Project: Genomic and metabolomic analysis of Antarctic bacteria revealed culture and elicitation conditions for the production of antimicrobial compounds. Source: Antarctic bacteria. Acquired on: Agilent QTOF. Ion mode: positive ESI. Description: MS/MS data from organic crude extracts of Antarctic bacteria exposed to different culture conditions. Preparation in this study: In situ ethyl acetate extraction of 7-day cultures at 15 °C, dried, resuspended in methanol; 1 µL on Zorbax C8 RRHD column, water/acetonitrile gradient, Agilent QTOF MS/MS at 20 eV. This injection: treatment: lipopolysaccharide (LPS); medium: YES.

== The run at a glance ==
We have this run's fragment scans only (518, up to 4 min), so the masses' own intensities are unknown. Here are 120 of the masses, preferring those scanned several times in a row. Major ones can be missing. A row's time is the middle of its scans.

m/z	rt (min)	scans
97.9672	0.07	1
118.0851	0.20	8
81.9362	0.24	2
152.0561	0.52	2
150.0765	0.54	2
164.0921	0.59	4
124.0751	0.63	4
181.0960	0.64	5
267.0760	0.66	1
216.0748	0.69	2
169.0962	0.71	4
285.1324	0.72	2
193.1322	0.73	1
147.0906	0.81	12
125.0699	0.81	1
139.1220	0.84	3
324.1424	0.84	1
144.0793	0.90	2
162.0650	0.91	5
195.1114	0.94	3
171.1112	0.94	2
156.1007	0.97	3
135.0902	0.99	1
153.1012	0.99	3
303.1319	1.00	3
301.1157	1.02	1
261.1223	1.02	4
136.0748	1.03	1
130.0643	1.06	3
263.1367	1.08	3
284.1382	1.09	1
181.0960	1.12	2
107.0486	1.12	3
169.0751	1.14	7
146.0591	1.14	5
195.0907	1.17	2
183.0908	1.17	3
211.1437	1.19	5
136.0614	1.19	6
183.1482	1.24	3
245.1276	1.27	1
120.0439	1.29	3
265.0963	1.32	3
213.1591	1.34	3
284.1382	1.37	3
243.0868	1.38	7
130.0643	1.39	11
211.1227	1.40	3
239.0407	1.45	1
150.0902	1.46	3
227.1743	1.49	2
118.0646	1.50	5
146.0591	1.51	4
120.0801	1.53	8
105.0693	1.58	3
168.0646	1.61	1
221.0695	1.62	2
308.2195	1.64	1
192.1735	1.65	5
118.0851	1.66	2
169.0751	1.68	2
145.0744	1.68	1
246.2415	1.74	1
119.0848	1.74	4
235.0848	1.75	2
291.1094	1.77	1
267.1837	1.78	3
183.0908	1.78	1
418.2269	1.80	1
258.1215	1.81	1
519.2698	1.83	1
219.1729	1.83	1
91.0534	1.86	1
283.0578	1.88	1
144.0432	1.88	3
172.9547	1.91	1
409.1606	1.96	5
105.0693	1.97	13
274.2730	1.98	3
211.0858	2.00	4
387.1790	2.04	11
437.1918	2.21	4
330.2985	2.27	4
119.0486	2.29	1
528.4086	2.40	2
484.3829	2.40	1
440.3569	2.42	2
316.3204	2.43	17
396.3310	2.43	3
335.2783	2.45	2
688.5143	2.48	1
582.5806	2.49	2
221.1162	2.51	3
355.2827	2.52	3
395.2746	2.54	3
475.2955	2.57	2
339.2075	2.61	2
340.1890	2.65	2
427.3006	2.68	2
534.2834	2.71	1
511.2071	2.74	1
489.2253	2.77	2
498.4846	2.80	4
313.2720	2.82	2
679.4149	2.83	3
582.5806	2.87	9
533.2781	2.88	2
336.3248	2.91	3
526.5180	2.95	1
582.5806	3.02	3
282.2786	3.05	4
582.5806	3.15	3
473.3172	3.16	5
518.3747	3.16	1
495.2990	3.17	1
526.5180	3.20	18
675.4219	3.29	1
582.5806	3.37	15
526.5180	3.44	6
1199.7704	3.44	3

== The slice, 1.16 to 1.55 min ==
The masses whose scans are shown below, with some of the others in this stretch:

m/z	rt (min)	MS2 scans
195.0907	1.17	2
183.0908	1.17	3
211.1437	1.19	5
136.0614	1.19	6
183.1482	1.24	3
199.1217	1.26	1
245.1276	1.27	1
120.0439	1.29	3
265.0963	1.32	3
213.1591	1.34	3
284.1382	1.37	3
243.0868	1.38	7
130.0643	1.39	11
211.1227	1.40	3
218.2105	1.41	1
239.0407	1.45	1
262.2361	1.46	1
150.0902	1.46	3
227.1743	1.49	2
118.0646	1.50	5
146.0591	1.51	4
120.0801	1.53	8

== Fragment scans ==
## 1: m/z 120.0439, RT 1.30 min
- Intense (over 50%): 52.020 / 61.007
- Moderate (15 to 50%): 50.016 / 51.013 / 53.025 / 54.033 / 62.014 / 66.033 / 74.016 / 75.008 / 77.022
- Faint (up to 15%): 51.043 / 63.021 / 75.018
C7H6NO+; most likely C7H5NO as [M+H]+. No structure assigned. A better scan would help confirm this.
Fragment ions:
54.033: C3H4N+ loss of C4H2O
66.033: C4H4N+ loss of C3H2O

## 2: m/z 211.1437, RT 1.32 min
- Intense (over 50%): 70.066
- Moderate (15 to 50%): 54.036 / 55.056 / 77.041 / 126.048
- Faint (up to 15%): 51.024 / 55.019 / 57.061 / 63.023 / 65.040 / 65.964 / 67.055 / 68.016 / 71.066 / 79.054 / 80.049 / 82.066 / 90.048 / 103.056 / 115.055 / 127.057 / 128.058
C11H19N2O2+; most likely C11H18N2O2 as [M+H]+. No structure assigned. Some main peaks are unassigned, so the spectrum may be mixed.

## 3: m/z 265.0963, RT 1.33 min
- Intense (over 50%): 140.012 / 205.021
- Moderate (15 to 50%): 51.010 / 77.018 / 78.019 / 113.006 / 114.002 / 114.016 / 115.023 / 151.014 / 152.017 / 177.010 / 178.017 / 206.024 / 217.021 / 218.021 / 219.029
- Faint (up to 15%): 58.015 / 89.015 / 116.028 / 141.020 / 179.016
Tentative composition C16H13N2O2+. A better scan would help confirm this. Some main peaks are unassigned, so the spectrum may be mixed.

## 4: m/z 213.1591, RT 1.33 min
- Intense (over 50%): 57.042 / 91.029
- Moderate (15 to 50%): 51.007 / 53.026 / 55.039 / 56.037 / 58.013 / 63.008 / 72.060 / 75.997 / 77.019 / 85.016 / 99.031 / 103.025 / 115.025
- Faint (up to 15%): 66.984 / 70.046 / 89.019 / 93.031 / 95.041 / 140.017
Tentative composition C11H21N2O2+. A better scan would help confirm this. Some main peaks are unassigned, so the spectrum may be mixed.

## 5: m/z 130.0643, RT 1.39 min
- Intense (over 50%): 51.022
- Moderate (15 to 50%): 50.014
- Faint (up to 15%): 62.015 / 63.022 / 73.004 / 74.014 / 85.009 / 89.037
C9H7N, [M+H]+: Quinoline or an isomer (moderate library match). c1ccc2ncccc2c1. (Organoheterocyclic compounds > Quinolines and derivatives).
Fragment ions:
51.022: C4H3+ loss of C5H5N
63.022: C5H3+ loss of C4H5N

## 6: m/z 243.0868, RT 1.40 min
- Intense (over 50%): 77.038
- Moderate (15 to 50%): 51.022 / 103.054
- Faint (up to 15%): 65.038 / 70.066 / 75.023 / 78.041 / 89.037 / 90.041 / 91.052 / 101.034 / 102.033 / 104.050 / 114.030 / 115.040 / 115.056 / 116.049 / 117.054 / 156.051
Level 3: C12H10N4O2 | [M+H]+ | lumichrome or isomer | c12nc3cc(C)c(C)cc3nc1[nH]c(=O)[nH]c2=O. (Organoheterocyclic compounds > Pteridines and derivatives).
Fragment ions:
51.022: C4H3+ loss of C8H8N4O2
65.038: C5H5+ loss of C7H6N4O2
77.038: C6H5+ loss of C6H6N4O2
101.034: C3H5N2O2+ loss of C9H6N2
102.033: C7H4N+ loss of C5H7N3O2
103.054: C8H7+ loss of C4H4N4O2
104.050: C7H6N+ loss of C5H5N3O2
116.049: C8H6N+ loss of C4H5N3O2

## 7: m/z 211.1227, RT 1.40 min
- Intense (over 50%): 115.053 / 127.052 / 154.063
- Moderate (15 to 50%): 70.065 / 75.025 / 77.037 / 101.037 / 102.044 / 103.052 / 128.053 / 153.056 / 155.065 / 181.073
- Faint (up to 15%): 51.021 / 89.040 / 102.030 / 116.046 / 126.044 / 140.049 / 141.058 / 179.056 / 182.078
Tentative composition C14H15N2+. A better scan would help confirm this.
Fragment ions:
51.021: C4H3+ loss of C10H12N2
70.065: C4H8N+ loss of C10H7N
77.037: C6H5+ loss of C8H10N2
89.040: C7H5+ loss of C7H10N2
101.037: C8H5+ loss of C6H10N2
115.053: C9H7+ loss of C5H8N2
140.049: C10H6N+ loss of C4H9N
154.063: C11H8N+ loss of C3H7N

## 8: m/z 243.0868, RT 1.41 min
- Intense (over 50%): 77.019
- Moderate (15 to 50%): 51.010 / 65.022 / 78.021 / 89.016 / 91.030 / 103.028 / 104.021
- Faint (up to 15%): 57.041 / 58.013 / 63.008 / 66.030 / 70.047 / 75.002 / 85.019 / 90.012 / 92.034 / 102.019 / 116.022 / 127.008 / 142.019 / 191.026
The ion is C12H11N4O2+. A better scan would help confirm this. Some main peaks are unassigned, so the spectrum may be mixed.

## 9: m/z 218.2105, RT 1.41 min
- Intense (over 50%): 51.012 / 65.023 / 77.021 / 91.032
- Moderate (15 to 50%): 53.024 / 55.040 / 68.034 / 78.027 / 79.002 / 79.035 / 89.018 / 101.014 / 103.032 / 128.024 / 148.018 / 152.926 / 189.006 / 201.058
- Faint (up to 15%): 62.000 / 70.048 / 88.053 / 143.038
Tentative composition C12H28NO2+. A better scan would help confirm this. Some main peaks are unassigned, so the spectrum may be mixed.

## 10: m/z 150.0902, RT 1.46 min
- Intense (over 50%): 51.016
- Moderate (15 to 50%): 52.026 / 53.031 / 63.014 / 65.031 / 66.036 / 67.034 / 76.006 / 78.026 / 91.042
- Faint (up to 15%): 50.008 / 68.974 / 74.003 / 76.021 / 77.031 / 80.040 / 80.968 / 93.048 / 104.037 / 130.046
Tentative composition C9H12NO+. A better scan would help confirm this. Some main peaks are unassigned, so the spectrum may be mixed.

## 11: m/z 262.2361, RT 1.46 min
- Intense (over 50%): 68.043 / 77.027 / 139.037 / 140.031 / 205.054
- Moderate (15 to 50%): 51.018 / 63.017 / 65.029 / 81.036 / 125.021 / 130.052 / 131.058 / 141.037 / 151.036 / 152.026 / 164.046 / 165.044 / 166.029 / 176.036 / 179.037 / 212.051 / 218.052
Tentative composition C14H32NO3+. A better scan would help confirm this. Some main peaks are unassigned, so the spectrum may be mixed.

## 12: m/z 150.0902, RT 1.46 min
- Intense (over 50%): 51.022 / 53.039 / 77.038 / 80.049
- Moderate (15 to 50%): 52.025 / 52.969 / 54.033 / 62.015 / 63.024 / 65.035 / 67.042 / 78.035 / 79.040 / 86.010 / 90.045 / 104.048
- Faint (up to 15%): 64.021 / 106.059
C9H12NO+; most likely C9H11NO as [M+H]+. No structure assigned.
Structure candidates for C9H11NO [M+H]+, most likely first:
5-acetyl-2,3-dihydro-1H-pyrrolizine, CC(=O)c1ccc2n1CCC2: 0.14
Cc1ccc(C2C=CCN2)o1 (in silico): 0.03
8-methyl-8,8a-dihydro-3H-indolizin-7-one, CC1C(=O)C=CN2CC=CC12: 0.03
something else: 0.80
Fragment ions:
51.022: C4H3+ loss of C5H9NO
53.039: C4H5+ loss of C5H7NO
54.033: C3H4N+ loss of C6H8O
63.024: C5H3+ loss of C4H9NO
77.038: C6H5+ loss of C3H7NO
80.049: C5H6N+ loss of C4H6O
104.048: C7H6N+ loss of C2H6O

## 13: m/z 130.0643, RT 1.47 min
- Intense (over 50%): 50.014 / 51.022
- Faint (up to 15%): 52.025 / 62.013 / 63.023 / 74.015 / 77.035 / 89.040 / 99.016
[M+H]+, C9H7N, c1ccnc2ccccc12, Quinoline [level 2]. (Organoheterocyclic compounds / Quinolines and derivatives).
Fragment ions:
51.022: C4H3+ loss of C5H5N
63.023: C5H3+ loss of C4H5N

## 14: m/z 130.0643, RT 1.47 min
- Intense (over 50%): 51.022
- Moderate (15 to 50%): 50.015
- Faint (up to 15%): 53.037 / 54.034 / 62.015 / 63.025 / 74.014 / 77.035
C9H7N, seen as [M+H]+. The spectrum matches Quinoline, c1ccc2ncccc2c1 (MSI level 2). Isomers are not excluded. (Organoheterocyclic compounds / Quinolines and derivatives).
Fragment ions:
51.022: C4H3+ loss of C5H5N

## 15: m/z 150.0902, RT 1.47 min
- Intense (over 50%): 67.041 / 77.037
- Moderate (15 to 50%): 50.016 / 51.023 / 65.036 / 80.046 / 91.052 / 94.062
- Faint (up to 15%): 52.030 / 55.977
C9H12NO+; most likely C9H11NO as [M+H]+. No structure assigned.
Structure candidates for C9H11NO [M+H]+, most likely first:
4-(Dimethylamino)benzaldehyde, CN(C)c1ccc(C=O)cc1: 0.34
5-acetyl-2,3-dihydro-1H-pyrrolizine, CC(=O)c1ccc2n1CCC2: 0.03
something else: 0.63
Fragment ions:
51.023: C4H3+ loss of C5H9NO
77.037: C6H5+ loss of C3H7NO

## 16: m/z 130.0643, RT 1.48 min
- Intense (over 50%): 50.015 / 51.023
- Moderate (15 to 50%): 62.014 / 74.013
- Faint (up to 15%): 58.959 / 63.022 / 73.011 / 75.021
Level 2: Quinoline | C9H7N | [M+H]+ | c1ccc2ccccc2n1 A positional isomer or stereoisomer could give the same spectrum. (Organoheterocyclic compounds > Quinolines and derivatives).
Fragment ions:
51.023: C4H3+ loss of C5H5N
63.022: C5H3+ loss of C4H5N

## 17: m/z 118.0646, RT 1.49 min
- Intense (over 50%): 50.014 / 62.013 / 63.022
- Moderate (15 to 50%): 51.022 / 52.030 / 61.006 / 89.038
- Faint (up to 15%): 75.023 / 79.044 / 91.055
The ion is C8H8N+. Likely class: Indoles and derivatives.
Fragment ions:
51.022: C4H3+ loss of C4H5N
63.022: C5H3+ loss of C3H5N
89.038: C7H5+ loss of CH3N
91.055: C7H7+ loss of HCN

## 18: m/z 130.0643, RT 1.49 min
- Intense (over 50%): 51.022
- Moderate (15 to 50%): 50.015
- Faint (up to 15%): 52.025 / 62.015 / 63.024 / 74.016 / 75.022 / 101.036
Neutral formula C9H7N ([M+H]+); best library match Quinoline, SMILES c1ccc2ncccc2c1. Class: Organoheterocyclic compounds / Quinolines and derivatives.
Fragment ions:
51.022: C4H3+ loss of C5H5N
63.024: C5H3+ loss of C4H5N

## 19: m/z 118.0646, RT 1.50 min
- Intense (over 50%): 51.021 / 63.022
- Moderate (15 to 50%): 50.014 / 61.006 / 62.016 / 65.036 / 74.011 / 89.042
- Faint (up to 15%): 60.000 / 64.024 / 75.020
The ion is C8H8N+. Likely class: Indoles and derivatives.
Fragment ions:
63.022: C5H3+ loss of C3H5N

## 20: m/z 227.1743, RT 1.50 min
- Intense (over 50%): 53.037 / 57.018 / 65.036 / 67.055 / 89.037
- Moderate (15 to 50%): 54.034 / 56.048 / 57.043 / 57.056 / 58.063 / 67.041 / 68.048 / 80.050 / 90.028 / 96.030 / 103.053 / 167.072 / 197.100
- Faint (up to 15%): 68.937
Tentative composition C12H23N2O2+. A better scan would help confirm this.
Structure candidates for C12H22N2O2 [M+H]+, most likely first:
1-N,2-N-bis(prop-2-enoxy)cyclohexane-1,2-diamine, C=CCONC1CCCCC1NOCC=C: 0.10
CC(=NOCC(O)CNC(C)(C)C)C1C=C1 (in silico): 0.08
something else: 0.82
Fragment ions:
53.037: C4H5+ loss of C8H18N2O2
54.034: C3H4N+ loss of C9H19NO2
56.048: C3H6N+ loss of C9H17NO2
57.043: C2H5N2+ loss of C10H18O2
58.063: C3H8N+ loss of C9H15NO2
67.055: C5H7+ loss of C7H16N2O2
68.048: C4H6N+ loss of C8H17NO2
80.050: C5H6N+ loss of C7H17NO2
89.037: C7H5+
103.053: C8H7+

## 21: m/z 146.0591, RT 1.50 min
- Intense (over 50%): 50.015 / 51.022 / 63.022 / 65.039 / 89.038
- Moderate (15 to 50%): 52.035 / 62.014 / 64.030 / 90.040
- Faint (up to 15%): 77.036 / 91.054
The ion is C9H8NO+. Likely class: Indoles and derivatives.
Fragment ions:
51.022: C4H3+ loss of C5H5NO
63.022: C5H3+ loss of C4H5NO
65.039: C5H5+ loss of C4H3NO
89.038: C7H5+ loss of C2H3NO
91.054: C7H7+ loss of C2HNO

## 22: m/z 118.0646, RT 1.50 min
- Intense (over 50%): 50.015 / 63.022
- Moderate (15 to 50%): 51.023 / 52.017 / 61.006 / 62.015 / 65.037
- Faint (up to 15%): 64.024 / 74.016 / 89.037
The ion is C8H8N+. Likely class: Indoles and derivatives.
Fragment ions:
51.023: C4H3+ loss of C4H5N
52.017: C3H2N+ loss of C5H6
63.022: C5H3+ loss of C3H5N
65.037: C5H5+ loss of C3H3N
89.037: C7H5+ loss of CH3N

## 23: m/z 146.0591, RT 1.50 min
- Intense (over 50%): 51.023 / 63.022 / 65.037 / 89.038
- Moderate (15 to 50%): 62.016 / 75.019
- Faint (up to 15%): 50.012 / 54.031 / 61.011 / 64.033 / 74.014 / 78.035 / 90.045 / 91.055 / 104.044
The ion is C9H8NO+. Likely class: Indoles and derivatives.
Fragment ions:
51.023: C4H3+ loss of C5H5NO
63.022: C5H3+ loss of C4H5NO
65.037: C5H5+ loss of C4H3NO
89.038: C7H5+ loss of C2H3NO
91.055: C7H7+ loss of C2HNO

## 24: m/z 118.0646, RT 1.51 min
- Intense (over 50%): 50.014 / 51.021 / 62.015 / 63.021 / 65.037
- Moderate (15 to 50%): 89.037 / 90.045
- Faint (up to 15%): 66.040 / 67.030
The ion is C8H8N+. Likely class: Indoles and derivatives.
Fragment ions:
51.021: C4H3+ loss of C4H5N
63.021: C5H3+ loss of C3H5N
65.037: C5H5+ loss of C3H3N
89.037: C7H5+ loss of CH3N

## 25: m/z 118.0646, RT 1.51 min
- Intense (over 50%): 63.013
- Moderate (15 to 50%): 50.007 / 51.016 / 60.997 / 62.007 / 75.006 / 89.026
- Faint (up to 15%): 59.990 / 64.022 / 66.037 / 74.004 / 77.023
Tentative composition C8H8N+. Some main peaks are unassigned, so the spectrum may be mixed.

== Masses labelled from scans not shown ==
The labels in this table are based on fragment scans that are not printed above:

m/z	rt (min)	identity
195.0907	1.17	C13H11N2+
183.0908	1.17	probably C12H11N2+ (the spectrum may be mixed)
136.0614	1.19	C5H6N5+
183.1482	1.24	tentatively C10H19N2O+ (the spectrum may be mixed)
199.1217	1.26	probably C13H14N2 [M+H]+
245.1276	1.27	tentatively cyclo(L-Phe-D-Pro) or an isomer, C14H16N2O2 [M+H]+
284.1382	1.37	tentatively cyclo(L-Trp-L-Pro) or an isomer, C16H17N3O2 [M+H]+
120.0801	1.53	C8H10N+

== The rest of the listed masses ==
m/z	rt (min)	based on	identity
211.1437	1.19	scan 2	probably C11H18N2O2 [M+H]+ (the spectrum may be mixed)
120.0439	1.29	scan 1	probably C7H5NO [M+H]+
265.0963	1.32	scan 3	tentatively C16H13N2O2+ (the spectrum may be mixed)
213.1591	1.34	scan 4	tentatively C11H21N2O2+ (the spectrum may be mixed)
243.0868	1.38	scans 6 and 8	tentatively lumichrome or an isomer, C12H10N4O2 [M+H]+
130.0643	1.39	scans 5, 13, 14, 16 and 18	putatively Quinoline, C9H7N [M+H]+
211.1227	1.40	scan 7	tentatively C14H15N2+
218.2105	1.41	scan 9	tentatively C12H28NO2+ (the spectrum may be mixed)
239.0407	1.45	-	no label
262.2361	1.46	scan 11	tentatively C14H32NO3+ (the spectrum may be mixed)
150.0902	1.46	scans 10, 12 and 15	probably C9H11NO [M+H]+
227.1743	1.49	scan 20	tentatively C12H23N2O2+
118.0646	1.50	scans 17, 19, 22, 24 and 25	C8H8N+
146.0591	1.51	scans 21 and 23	C9H8NO+